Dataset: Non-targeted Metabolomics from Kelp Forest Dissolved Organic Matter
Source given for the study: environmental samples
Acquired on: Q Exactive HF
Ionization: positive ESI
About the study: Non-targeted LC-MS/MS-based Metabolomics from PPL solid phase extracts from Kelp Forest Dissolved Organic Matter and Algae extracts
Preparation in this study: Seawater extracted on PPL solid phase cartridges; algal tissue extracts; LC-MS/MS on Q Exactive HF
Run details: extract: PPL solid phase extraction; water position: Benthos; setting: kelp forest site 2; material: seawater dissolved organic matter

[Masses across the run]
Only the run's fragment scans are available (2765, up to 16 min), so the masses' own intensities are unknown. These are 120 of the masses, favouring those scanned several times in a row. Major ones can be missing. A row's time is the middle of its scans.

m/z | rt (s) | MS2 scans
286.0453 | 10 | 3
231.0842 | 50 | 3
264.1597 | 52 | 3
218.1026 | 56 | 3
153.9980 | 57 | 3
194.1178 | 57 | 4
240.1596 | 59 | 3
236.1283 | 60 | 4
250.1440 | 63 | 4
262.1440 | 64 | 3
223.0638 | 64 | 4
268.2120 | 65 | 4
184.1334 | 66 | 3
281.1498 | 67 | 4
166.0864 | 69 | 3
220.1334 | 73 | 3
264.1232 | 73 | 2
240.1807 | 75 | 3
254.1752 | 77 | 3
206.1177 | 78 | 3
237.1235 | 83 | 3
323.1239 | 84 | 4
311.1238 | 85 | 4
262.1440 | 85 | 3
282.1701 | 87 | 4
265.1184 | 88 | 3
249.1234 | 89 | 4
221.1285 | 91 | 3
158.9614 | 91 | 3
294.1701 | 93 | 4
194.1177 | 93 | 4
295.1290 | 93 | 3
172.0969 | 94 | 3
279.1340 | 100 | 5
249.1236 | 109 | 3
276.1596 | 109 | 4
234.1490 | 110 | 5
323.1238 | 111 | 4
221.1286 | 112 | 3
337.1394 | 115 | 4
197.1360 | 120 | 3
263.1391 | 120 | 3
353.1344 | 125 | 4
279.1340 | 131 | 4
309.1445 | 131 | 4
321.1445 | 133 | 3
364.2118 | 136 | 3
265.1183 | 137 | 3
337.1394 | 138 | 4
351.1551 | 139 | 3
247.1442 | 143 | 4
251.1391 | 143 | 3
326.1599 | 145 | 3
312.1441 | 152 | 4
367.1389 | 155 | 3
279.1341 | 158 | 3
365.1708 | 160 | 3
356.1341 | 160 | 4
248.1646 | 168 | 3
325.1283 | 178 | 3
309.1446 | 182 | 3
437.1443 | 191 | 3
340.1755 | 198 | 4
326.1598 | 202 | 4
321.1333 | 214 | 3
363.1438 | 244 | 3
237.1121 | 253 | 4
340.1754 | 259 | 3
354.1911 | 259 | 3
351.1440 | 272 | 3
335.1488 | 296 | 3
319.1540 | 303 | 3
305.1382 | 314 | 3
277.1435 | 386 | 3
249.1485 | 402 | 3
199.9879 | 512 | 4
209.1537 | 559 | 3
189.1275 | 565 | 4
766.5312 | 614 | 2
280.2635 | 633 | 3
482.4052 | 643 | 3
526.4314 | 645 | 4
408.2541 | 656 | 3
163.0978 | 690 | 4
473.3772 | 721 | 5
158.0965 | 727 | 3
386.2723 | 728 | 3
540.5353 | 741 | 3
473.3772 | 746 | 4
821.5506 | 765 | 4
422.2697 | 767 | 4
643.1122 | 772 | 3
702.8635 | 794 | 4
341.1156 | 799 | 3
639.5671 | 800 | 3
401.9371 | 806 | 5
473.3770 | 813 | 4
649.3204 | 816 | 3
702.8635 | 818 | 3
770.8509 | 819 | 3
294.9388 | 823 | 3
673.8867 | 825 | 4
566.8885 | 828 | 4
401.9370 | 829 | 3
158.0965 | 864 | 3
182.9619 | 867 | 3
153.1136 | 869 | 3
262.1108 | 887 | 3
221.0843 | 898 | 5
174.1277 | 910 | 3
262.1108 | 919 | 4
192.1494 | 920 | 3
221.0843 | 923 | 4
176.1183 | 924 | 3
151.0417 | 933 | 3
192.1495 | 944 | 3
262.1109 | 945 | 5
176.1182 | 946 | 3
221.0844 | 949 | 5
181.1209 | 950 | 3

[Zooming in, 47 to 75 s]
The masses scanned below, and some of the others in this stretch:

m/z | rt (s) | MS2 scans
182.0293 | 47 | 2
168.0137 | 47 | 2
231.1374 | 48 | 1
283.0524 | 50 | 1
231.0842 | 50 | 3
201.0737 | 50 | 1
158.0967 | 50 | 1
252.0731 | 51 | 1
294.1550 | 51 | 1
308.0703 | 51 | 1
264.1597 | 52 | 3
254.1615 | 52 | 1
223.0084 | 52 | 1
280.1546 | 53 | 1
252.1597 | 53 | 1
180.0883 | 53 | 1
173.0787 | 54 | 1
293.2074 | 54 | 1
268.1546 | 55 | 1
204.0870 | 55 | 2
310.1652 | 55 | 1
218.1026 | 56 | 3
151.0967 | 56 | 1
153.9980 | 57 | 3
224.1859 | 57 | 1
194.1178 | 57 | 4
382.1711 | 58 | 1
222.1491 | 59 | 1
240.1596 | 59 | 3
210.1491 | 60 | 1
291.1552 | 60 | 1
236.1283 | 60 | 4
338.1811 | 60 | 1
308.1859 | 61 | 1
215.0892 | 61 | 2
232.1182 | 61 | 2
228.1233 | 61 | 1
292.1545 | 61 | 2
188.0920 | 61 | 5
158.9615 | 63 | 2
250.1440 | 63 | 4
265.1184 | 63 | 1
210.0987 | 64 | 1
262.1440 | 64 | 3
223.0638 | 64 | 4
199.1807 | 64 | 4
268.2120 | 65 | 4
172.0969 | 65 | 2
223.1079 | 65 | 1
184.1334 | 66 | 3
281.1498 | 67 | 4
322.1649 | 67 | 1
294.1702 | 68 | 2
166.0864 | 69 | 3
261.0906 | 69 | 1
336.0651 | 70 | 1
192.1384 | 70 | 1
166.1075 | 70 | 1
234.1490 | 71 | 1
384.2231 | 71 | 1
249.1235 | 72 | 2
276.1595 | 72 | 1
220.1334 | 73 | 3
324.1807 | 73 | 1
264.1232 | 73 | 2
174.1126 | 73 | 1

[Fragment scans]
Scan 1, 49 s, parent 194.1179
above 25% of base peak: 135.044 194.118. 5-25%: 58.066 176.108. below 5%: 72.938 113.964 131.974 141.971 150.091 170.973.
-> Composition C11H16NO2+; not identified further. May be an in-source fragment. Estimated probability 1.00.
Peak assignments: m/z 58.066 C3H8N+ (C8H8O2 lost) | m/z 135.044 C8H7O2+ (C3H9N lost) | m/z 150.091 C9H12NO+ (C2H4O lost) | m/z 176.108 C11H14NO+ (H2O lost) | m/z 194.118 C11H16NO2+ precursor

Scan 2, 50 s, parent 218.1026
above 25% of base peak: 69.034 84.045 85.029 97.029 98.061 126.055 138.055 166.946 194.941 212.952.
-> Composition C9H16NO5+; not identified further. Estimated probability 0.97.
Peak assignments: m/z 69.034 C4H5O+ (C5H11NO4 lost) | m/z 84.045 C4H6NO+ (C5H10O4 lost) | m/z 85.029 C4H5O2+ (C5H11NO3 lost) | m/z 97.029 C5H5O2+ (C4H11NO3 lost) | m/z 98.061 C5H8NO+ (C4H8O4 lost) | m/z 126.055 C6H8NO2+ (C3H8O3 lost) | m/z 138.055 C7H8NO2+

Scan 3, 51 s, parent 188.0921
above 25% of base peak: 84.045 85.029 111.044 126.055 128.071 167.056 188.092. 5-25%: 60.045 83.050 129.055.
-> Composition C8H14NO4+; not identified further. Estimated probability 1.00.
Peak assignments: m/z 60.045 C2H6NO+ (C6H8O3 lost) | m/z 83.050 C5H7O+ (C3H7NO3 lost) | m/z 84.045 C4H6NO+ (C4H8O3 lost) | m/z 85.029 C4H5O2+ (C4H9NO2 lost) | m/z 111.044 C6H7O2+ (C2H7NO2 lost) | m/z 126.055 C6H8NO2+ (C2H6O2 lost) | m/z 128.071 C6H10NO2+ (C2H4O2 lost) | m/z 129.055 C6H9O3+ (C2H5NO lost) | m/z 188.092 C8H14NO4+ precursor

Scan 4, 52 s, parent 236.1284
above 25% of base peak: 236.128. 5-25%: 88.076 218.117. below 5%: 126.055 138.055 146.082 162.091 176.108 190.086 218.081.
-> Best ion formula, uncertain: C13H18NO3+. Estimated probability 0.85.
Peak assignments: m/z 88.076 C4H10NO+ (C9H8O2 lost) | m/z 126.055 C6H8NO2+ (C7H10O lost) | m/z 138.055 C7H8NO2+ (C6H10O lost) | m/z 146.082 C6H12NO3+ (C7H6 lost) | m/z 176.108 C11H14NO+ (C2H4O2 lost) | m/z 190.086 C11H12NO2+ (C2H6O lost) | m/z 218.117 C13H16NO2+ (H2O lost) | m/z 236.128 C13H18NO3+ precursor

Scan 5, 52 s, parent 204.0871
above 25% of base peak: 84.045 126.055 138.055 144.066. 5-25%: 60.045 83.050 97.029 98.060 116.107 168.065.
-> [M+H-H2O]+ of C8H15NO6; probably N-acetylglucosamine, CC(=O)NC1C(O)OC(CO)C(O)C1O or a near isomer. Estimated probability 0.76.
Candidates for C8H15NO6 [M+H-H2O]+, with the chance of each: 44% N-acetylglucosamine, CC(=O)NC1C(O)OC(CO)C(O)C1O | 5% N-Acetyl-D-Mannosamine, CC(=O)NC(C=O)C(O)C(O)C(O)CO | 51% something else
Peak assignments: m/z 60.045 C2H6NO+ (C6H8O4 lost) | m/z 83.050 C5H7O+ (C3H7NO4 lost) | m/z 84.045 C4H6NO+ (C4H8O4 lost) | m/z 97.029 C5H5O2+ (C3H9NO3 lost) | m/z 98.060 C5H8NO+ (C3H6O4 lost) | m/z 116.107 C6H14NO+ (C2O4 lost) | m/z 126.055 C6H8NO2+ (C2H6O3 lost) | m/z 138.055 C7H8NO2+ | m/z 144.066 C6H10NO3+ (C2H4O2 lost) | m/z 168.065 C8H10NO3+ (2 H2O lost)

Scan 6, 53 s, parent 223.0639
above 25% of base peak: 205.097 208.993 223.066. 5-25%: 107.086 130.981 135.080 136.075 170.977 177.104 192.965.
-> By mass alone: 107.086 C8H11+.

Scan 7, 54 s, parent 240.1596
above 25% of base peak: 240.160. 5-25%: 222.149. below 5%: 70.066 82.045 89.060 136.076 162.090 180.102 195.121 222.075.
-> Best ion formula, uncertain: C13H22NO3+. Estimated probability 0.65.
Candidates for C13H21NO3 [M+H]+, with the chance of each: 16% 1-(4-methoxyanilino)-3-propan-2-yloxypropan-2-ol, COc1ccc(NCC(O)COC(C)C)cc1 | 9% isoetharine, CCC(NC(C)C)C(O)c1ccc(O)c(O)c1 | 75% something else
Peak assignments: m/z 70.066 C4H8N+ (C9H14O3 lost) | m/z 136.076 C8H10NO+ (C5H12O2 lost) | m/z 180.102 C10H14NO2+ (C3H8O lost) | m/z 222.149 C13H20NO2+ (H2O lost) | m/z 240.160 C13H22NO3+ precursor

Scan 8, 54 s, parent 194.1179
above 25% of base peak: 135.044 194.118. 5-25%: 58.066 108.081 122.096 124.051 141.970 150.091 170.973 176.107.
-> Composition C11H16NO2+; not identified further. May be an in-source fragment. Estimated probability 0.92.
Peak assignments: m/z 58.066 C3H8N+ (C8H8O2 lost) | m/z 108.081 C7H10N+ (C4H6O2 lost) | m/z 122.096 C8H12N+ (C3H4O2 lost) | m/z 135.044 C8H7O2+ (C3H9N lost) | m/z 150.091 C9H12NO+ (C2H4O lost) | m/z 176.107 C11H14NO+ (H2O lost) | m/z 194.118 C11H16NO2+ precursor

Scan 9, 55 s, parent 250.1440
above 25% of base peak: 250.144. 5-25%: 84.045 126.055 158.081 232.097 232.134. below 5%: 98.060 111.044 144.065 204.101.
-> Composition C14H20NO3+; not identified further. Estimated probability 0.92.
Peak assignments: m/z 84.045 C4H6NO+ (C10H14O2 lost) | m/z 98.060 C5H8NO+ (C9H12O2 lost) | m/z 111.044 C6H7O2+ (C8H13NO lost) | m/z 126.055 C6H8NO2+ (C8H12O lost) | m/z 144.065 C6H10NO3+ (C8H10 lost) | m/z 158.081 C7H12NO3+ (C7H8 lost) | m/z 232.134 C14H18NO2+ (H2O lost) | m/z 250.144 C14H20NO3+ precursor

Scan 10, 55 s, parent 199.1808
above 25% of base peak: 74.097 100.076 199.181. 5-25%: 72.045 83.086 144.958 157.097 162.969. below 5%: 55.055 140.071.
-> Ion C11H23N2O+, likely [M+H]+ of C11H22N2O; structure open. Estimated probability 0.91.
Candidates for C11H22N2O [M+H]+, with the chance of each: 20% 3-cyclohexyl-1,1-diethylurea, CCN(CC)C(=O)NC1CCCCC1 | 80% something else
Peak assignments: m/z 72.045 C3H6NO+ (C8H17N lost) | m/z 74.097 C4H12N+ (C7H11NO lost) | m/z 83.086 C6H11+ (C5H12N2O lost) | m/z 100.076 C5H10NO+ (C6H13N lost) | m/z 199.181 C11H23N2O+ precursor

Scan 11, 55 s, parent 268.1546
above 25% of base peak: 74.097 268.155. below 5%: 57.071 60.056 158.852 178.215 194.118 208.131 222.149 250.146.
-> Composition C14H22NO4+; not identified further. Estimated probability 0.99.
Peak assignments: m/z 57.071 C4H9+ | m/z 74.097 C4H12N+ (C10H10O4 lost) | m/z 194.118 C11H16NO2+ (C3H6O2 lost) | m/z 222.149 C13H20NO2+ (CH2O2 lost) | m/z 268.155 C14H22NO4+ precursor

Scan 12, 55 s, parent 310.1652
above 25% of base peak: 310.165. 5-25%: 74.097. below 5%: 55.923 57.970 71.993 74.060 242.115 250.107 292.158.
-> Best ion formula, uncertain: C16H24NO5+. This ion alone may not settle the call.

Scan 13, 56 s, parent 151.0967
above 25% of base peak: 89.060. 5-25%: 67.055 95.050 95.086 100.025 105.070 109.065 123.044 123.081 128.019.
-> [M+H]+ of C6H14O4; a weak lead is Triethylene glycol, OCCOCCOCCO or something close to it. Estimated probability 0.52.
Candidates for C6H14O4 [M+H]+, with the chance of each: 45% Triethylene glycol, OCCOCCOCCO | 55% something else
Peak assignments: m/z 67.055 C5H7+ | m/z 89.060 C4H9O2+ (C2H6O2 lost)

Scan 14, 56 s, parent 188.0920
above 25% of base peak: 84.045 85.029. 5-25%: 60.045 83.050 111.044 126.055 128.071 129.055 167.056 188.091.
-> Composition C8H14NO4+; not identified further. Estimated probability 1.00.
Peak assignments: m/z 60.045 C2H6NO+ (C6H8O3 lost) | m/z 83.050 C5H7O+ (C3H7NO3 lost) | m/z 84.045 C4H6NO+ (C4H8O3 lost) | m/z 85.029 C4H5O2+ (C4H9NO2 lost) | m/z 111.044 C6H7O2+ (C2H7NO2 lost) | m/z 126.055 C6H8NO2+ (C2H6O2 lost) | m/z 128.071 C6H10NO2+ (C2H4O2 lost) | m/z 129.055 C6H9O3+ (C2H5NO lost) | m/z 188.091 C8H14NO4+ precursor

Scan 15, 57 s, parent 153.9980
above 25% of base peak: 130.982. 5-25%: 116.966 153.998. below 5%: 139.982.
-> Likely inorganic or metal-containing ion. Estimated probability 0.80.

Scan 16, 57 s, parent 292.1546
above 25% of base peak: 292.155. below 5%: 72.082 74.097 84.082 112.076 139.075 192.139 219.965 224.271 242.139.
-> Composition C16H22NO4+; not identified further. This scan alone may not settle the call. Estimated probability 0.91.
Peak assignments: m/z 72.082 C4H10N+ | m/z 74.097 C4H12N+ | m/z 84.082 C5H10N+ | m/z 112.076 C6H10NO+ (C10H12O3 lost) | m/z 139.075 C8H11O2+ (C8H11NO2 lost) | m/z 192.139 C12H18NO+ (C4H4O3 lost) | m/z 242.139 C12H20NO4+ (C4H2 lost) | m/z 292.155 C16H22NO4+ precursor

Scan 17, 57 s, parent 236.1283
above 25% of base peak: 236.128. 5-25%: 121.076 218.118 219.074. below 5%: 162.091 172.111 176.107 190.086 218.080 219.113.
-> Composition C13H18NO3+; not identified further. This scan alone may not settle the call.

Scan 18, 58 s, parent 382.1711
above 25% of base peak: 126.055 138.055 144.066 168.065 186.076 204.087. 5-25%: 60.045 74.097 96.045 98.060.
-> Ion C15H28NO10+, likely [M+H]+ of C15H27NO10; structure open. Estimated probability 0.98. Class: Organooxygen compounds.
Peak assignments: m/z 60.045 C2H6NO+ | m/z 74.097 C4H12N+ | m/z 96.045 C5H6NO+ | m/z 98.060 C5H8NO+ | m/z 126.055 C6H8NO2+ | m/z 138.055 C7H8NO2+ | m/z 144.066 C6H10NO3+ | m/z 168.065 C8H10NO3+ | m/z 186.076 C8H12NO4+ (C7H16O6 lost) | m/z 204.087 C8H14NO5+ (C7H14O5 lost)

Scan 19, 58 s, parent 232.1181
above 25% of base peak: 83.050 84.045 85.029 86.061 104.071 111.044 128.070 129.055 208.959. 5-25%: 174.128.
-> Best ion formula, uncertain: C10H18NO5+. Estimated probability 0.88.
Peak assignments: m/z 83.050 C5H7O+ (C5H11NO4 lost) | m/z 84.045 C4H6NO+ (C6H12O4 lost) | m/z 85.029 C4H5O2+ (C6H13NO3 lost) | m/z 86.061 C4H8NO+ (C6H10O4 lost) | m/z 104.071 C4H10NO2+ (C6H8O3 lost) | m/z 111.044 C6H7O2+ (C4H11NO3 lost) | m/z 128.070 C6H10NO2+ (C4H8O3 lost) | m/z 129.055 C6H9O3+ (C4H9NO2 lost)

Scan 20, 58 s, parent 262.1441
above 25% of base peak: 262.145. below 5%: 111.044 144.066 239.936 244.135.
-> Best ion formula, uncertain: C15H20NO3+. This scan alone may not settle the call.

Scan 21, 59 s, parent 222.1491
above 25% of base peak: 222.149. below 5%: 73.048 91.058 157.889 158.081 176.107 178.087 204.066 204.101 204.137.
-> Composition C13H20NO2+; not identified further. This scan alone may not settle the call.

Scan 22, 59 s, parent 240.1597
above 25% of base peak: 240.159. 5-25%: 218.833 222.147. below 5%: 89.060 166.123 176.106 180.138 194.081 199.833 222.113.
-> Composition C13H22NO3+; not identified further. This scan alone may not settle the call.

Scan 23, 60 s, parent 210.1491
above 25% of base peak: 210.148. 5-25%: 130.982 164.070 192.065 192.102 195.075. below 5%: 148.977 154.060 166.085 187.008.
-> Composition C12H20NO2+; not identified further. This scan alone may not settle the call.

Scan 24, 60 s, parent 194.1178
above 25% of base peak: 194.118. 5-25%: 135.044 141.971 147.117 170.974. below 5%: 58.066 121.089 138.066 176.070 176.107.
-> Best ion formula, uncertain: C11H16NO2+. Estimated probability 0.84.
Peak assignments: m/z 58.066 C3H8N+ (C8H8O2 lost) | m/z 121.089 C8H11N+• | m/z 135.044 C8H7O2+ (C3H9N lost) | m/z 176.107 C11H14NO+ (H2O lost) | m/z 194.118 C11H16NO2+ precursor

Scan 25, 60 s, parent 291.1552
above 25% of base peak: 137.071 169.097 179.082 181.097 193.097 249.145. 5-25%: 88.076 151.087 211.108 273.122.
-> Ion C12H23N2O6+, likely [M+H]+ of C12H22N2O6; structure open. Estimated probability 0.94.
Peak assignments: m/z 88.076 C4H10NO+ | m/z 137.071 C7H9N2O+ | m/z 151.087 C8H11N2O+ | m/z 169.097 C8H13N2O2+ (C4H10O4 lost) | m/z 179.082 C9H11N2O2+ | m/z 181.097 C9H13N2O2+ | m/z 193.097 C10H13N2O2+ | m/z 211.108 C10H15N2O3+ | m/z 249.145 C10H21N2O5+ (C2H2O lost) | m/z 273.122 C12H19NO6+•

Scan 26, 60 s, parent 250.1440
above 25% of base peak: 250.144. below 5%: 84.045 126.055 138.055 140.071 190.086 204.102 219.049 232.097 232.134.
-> Best ion formula, uncertain: C14H20NO3+. Estimated probability 0.62.
Peak assignments: m/z 84.045 C4H6NO+ (C10H14O2 lost) | m/z 126.055 C6H8NO2+ (C8H12O lost) | m/z 138.055 C7H8NO2+ (C7H12O lost) | m/z 140.071 C7H10NO2+ (C7H10O lost) | m/z 190.086 C11H12NO2+ (C3H8O lost) | m/z 204.102 C12H14NO2+ (C2H6O lost) | m/z 232.134 C14H18NO2+ (H2O lost) | m/z 250.144 C14H20NO3+ precursor

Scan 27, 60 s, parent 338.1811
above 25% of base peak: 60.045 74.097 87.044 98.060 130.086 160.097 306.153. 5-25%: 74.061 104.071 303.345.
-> Ion C14H28NO8+, likely [M+H]+ of C14H27NO8; structure open. Estimated probability 0.83.
Peak assignments: m/z 60.045 C2H6NO+ | m/z 74.061 C3H8NO+ | m/z 74.097 C4H12N+ | m/z 87.044 C4H7O2+ | m/z 98.060 C5H8NO+ | m/z 104.071 C4H10NO2+ | m/z 130.086 C6H12NO2+ | m/z 160.097 C7H14NO3+ (C7H14O5 lost)

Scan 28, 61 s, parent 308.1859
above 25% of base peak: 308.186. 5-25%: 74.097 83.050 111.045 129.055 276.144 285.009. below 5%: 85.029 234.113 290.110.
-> Composition C17H26NO4+; not identified further. This scan alone may not settle the call. Estimated probability 0.91.
Peak assignments: m/z 74.097 C4H12N+ | m/z 83.050 C5H7O+ | m/z 85.029 C4H5O2+ | m/z 111.045 C6H7O2+ (C11H19NO2 lost) | m/z 129.055 C6H9O3+ (C11H17NO lost) | m/z 234.113 C13H16NO3+ (C4H10O lost) | m/z 308.186 C17H26NO4+ precursor

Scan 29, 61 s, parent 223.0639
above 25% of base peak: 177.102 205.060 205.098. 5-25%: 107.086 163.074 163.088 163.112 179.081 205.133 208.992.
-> By mass alone: 107.086 C8H11+.

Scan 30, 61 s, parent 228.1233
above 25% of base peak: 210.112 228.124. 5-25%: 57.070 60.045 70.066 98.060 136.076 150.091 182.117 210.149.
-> Composition C11H18NO4+; not identified further. Estimated probability 1.00.
Peak assignments: m/z 57.070 C4H9+ (C7H9NO4 lost) | m/z 60.045 C2H6NO+ (C9H12O3 lost) | m/z 70.066 C4H8N+ (C7H10O4 lost) | m/z 98.060 C5H8NO+ (C6H10O3 lost) | m/z 136.076 C8H10NO+ (C3H8O3 lost) | m/z 150.091 C9H12NO+ (C2H6O3 lost) | m/z 182.117 C10H16NO2+ (CH2O2 lost) | m/z 228.124 C11H18NO4+ precursor

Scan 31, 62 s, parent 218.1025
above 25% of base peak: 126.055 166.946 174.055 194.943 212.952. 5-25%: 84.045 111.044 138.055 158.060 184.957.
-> Composition C9H16NO5+; not identified further.

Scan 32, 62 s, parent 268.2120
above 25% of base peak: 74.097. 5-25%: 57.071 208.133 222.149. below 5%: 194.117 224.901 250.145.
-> Best ion formula, uncertain: C12H30NO5+. Estimated probability 0.58.
Peak assignments: m/z 57.071 C4H9+

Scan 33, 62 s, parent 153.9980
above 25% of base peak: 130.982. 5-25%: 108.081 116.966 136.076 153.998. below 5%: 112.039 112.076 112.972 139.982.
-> Likely inorganic or metal-containing ion. Estimated probability 0.80.

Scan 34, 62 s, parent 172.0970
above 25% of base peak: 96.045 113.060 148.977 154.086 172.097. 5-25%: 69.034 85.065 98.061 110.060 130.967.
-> Composition C8H14NO3+; not identified further. Estimated probability 0.99.
Peak assignments: m/z 69.034 C4H5O+ (C4H9NO2 lost) | m/z 85.065 C5H9O+ (C3H5NO2 lost) | m/z 96.045 C5H6NO+ (C3H8O2 lost) | m/z 98.061 C5H8NO+ (C3H6O2 lost) | m/z 110.060 C6H8NO+ (C2H6O2 lost) | m/z 113.060 C6H9O2+ (C2H5NO lost) | m/z 154.086 C8H12NO2+ (H2O lost) | m/z 172.097 C8H14NO3+ precursor

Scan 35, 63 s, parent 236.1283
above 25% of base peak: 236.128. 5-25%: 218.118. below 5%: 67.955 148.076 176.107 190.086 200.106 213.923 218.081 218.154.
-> Best ion formula, uncertain: C13H18NO3+. Estimated probability 0.77.
Peak assignments: m/z 148.076 C9H10NO+ (C4H8O2 lost) | m/z 176.107 C11H14NO+ (C2H4O2 lost) | m/z 190.086 C11H12NO2+ (C2H6O lost) | m/z 218.118 C13H16NO2+ (H2O lost) | m/z 236.128 C13H18NO3+ precursor

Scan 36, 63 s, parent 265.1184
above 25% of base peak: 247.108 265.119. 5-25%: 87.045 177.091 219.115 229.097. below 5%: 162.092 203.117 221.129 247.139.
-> Ion C13H17N2O4+, likely [M+H]+ of C13H16N2O4; structure open. Estimated probability 0.70.
Peak assignments: m/z 87.045 C4H7O2+ (C9H10N2O2 lost) | m/z 162.092 C10H12NO+ (C3H5NO3 lost) | m/z 177.091 C11H13O2+ (C2H4N2O2 lost) | m/z 221.129 C12H17N2O2+ (CO2 lost) | m/z 229.097 C13H13N2O2+ (2 H2O lost) | m/z 247.108 C13H15N2O3+ (H2O lost) | m/z 265.119 C13H17N2O4+ precursor

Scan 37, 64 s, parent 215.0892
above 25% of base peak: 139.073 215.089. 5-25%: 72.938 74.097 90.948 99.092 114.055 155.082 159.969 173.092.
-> By mass alone: 173.092 C7H13N2O3+, 155.082 C7H11N2O2+, 99.092 C5H11N2+.

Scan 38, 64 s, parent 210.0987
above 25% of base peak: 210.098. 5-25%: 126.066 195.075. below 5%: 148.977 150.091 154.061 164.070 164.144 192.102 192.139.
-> Ion C8H12N5O2+, likely [M+H]+ of C8H11N5O2; structure open. This scan alone may not settle the call. Estimated probability 0.81.
Candidates for C8H11N5O2 [M+H]+, with the chance of each: 6% 8-Aminocaffeine, Cn1c(=O)c2c(nc(N)n2C)n(C)c1=O | 4% 8-hydroxy-6-imino-1,3,9-trimethylpurin-2-one, Cn1c(=N)c2nc(O)n(C)c2n(C)c1=O | 3% 2-amino-6-methoxy-7,9-dimethylpurin-8-one, COc1nc(N)nc2c1n(C)c(=O)n2C | 87% something else
Peak assignments: m/z 126.066 C5H8N3O+ (C3H4N2O lost) | m/z 154.061 C6H8N3O2+ (C2H4N2 lost) | m/z 164.070 C7H8N4O+• | m/z 195.075 C7H9N5O2+• | m/z 210.098 C8H12N5O2+ precursor

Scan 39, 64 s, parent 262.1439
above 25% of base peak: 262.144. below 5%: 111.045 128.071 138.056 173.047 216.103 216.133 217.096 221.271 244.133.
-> Ion C15H20NO3+, likely [M+H]+ of C15H19NO3; structure open. Estimated probability 0.80.
Peak assignments: m/z 111.045 C6H7O2+ (C9H13NO lost) | m/z 128.071 C6H10NO2+ (C9H10O lost) | m/z 138.056 C7H8NO2+ (C8H12O lost) | m/z 173.047 C10H7NO2+• | m/z 216.103 C13H14NO2+ (C2H6O lost) | m/z 244.133 C15H18NO2+ (H2O lost) | m/z 262.144 C15H20NO3+ precursor

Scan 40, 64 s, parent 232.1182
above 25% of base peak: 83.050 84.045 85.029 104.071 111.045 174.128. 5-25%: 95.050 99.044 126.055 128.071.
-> Best ion formula, uncertain: C10H18NO5+. Estimated probability 0.88.
Peak assignments: m/z 83.050 C5H7O+ (C5H11NO4 lost) | m/z 84.045 C4H6NO+ (C6H12O4 lost) | m/z 85.029 C4H5O2+ (C6H13NO3 lost) | m/z 95.050 C6H7O+ (C4H11NO4 lost) | m/z 99.044 C5H7O2+ (C5H11NO3 lost) | m/z 104.071 C4H10NO2+ (C6H8O3 lost) | m/z 111.045 C6H7O2+ (C4H11NO3 lost) | m/z 126.055 C6H8NO2+ (C4H10O3 lost) | m/z 128.071 C6H10NO2+ (C4H8O3 lost)

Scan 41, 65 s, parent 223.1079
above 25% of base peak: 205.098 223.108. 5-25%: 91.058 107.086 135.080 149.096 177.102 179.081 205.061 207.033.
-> Ion C11H15N2O3+, likely [M+H]+ of C11H14N2O3; structure open. Estimated probability 0.72.
Peak assignments: m/z 107.086 C8H11+ (C3H4N2O3 lost) | m/z 135.080 C9H11O+ (C2H4N2O2 lost) | m/z 149.096 C10H13O+ (CH2N2O2 lost) | m/z 177.102 C10H13N2O+ (CH2O2 lost) | m/z 179.081 C9H11N2O2+ (C2H4O lost) | m/z 205.098 C11H13N2O2+ (H2O lost) | m/z 223.108 C11H15N2O3+ precursor

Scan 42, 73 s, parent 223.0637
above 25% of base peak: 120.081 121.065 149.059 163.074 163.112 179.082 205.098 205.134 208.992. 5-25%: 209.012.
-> By mass alone: 121.065 C8H9O+, 120.081 C8H10N+.

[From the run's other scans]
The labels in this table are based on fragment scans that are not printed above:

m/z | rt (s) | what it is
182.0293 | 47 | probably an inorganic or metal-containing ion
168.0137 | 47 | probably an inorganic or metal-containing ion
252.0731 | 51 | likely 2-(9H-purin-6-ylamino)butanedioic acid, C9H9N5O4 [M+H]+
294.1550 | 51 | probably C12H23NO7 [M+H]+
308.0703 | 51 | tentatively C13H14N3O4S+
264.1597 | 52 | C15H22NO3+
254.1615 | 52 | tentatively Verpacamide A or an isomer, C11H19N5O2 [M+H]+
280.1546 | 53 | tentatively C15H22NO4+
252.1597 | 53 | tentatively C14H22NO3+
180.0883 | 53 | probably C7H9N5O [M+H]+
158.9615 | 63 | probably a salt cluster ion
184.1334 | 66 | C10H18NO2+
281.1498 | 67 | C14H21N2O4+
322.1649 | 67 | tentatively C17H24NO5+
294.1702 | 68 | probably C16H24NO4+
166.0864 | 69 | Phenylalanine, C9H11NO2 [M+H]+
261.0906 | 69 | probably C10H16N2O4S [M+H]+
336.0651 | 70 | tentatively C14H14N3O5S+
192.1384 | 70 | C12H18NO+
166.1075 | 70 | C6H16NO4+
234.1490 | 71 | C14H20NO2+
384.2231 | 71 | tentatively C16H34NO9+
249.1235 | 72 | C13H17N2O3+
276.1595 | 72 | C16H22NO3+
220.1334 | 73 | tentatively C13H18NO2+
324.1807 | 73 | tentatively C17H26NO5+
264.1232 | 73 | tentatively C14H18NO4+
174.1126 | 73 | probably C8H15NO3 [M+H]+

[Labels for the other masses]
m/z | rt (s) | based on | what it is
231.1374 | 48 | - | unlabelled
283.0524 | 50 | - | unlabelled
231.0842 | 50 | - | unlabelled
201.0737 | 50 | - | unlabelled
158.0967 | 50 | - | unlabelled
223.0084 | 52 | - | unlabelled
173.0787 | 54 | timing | probably [M+Na]+ of the molecule that gives 151.0967 (tentatively Triethylene glycol or an isomer), usually a lab contaminant
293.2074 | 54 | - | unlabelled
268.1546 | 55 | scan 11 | C14H22NO4+
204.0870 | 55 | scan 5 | likely N-acetylglucosamine or an isomer, C8H15NO6 [M+H-H2O]+
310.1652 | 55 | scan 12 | tentatively C16H24NO5+
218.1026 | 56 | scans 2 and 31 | C9H16NO5+
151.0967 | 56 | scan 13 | tentatively Triethylene glycol or an isomer, C6H14O4 [M+H]+, usually a lab contaminant
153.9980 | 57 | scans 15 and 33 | probably an inorganic or metal-containing ion
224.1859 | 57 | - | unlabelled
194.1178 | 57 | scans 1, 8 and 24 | C11H16NO2+
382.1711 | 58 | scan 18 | probably C15H27NO10 [M+H]+
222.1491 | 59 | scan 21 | probably C13H20NO2+
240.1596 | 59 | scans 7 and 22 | tentatively C13H22NO3+
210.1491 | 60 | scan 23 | probably C12H20NO2+
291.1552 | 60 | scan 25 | probably C12H22N2O6 [M+H]+
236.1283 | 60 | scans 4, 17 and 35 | tentatively C13H18NO3+
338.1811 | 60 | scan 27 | probably C14H27NO8 [M+H]+
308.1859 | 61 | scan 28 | probably C17H26NO4+
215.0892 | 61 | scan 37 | unlabelled
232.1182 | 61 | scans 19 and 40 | tentatively C10H18NO5+
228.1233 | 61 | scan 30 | C11H18NO4+
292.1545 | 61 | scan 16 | probably C16H22NO4+
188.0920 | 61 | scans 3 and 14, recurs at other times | C8H14NO4+ (perhaps background, or a peak's tail)
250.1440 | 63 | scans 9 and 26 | C14H20NO3+
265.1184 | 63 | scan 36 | probably C13H16N2O4 [M+H]+
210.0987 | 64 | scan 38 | probably C8H11N5O2 [M+H]+
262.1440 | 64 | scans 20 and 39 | probably C15H19NO3 [M+H]+
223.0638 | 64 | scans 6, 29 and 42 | unlabelled
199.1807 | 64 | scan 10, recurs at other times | probably C11H22N2O [M+H]+ (perhaps background, or a peak's tail)
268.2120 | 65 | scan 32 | tentatively C12H30NO5+
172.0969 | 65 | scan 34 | C8H14NO3+
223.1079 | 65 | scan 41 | probably C11H14N2O3 [M+H]+

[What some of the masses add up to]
- At 56 s, 2 masses probably come from one molecule, tentatively Triethylene glycol or an isomer (C6H14O4), usually a lab contaminant: 151.0967 [M+H]+ and 173.0787 [M+Na]+.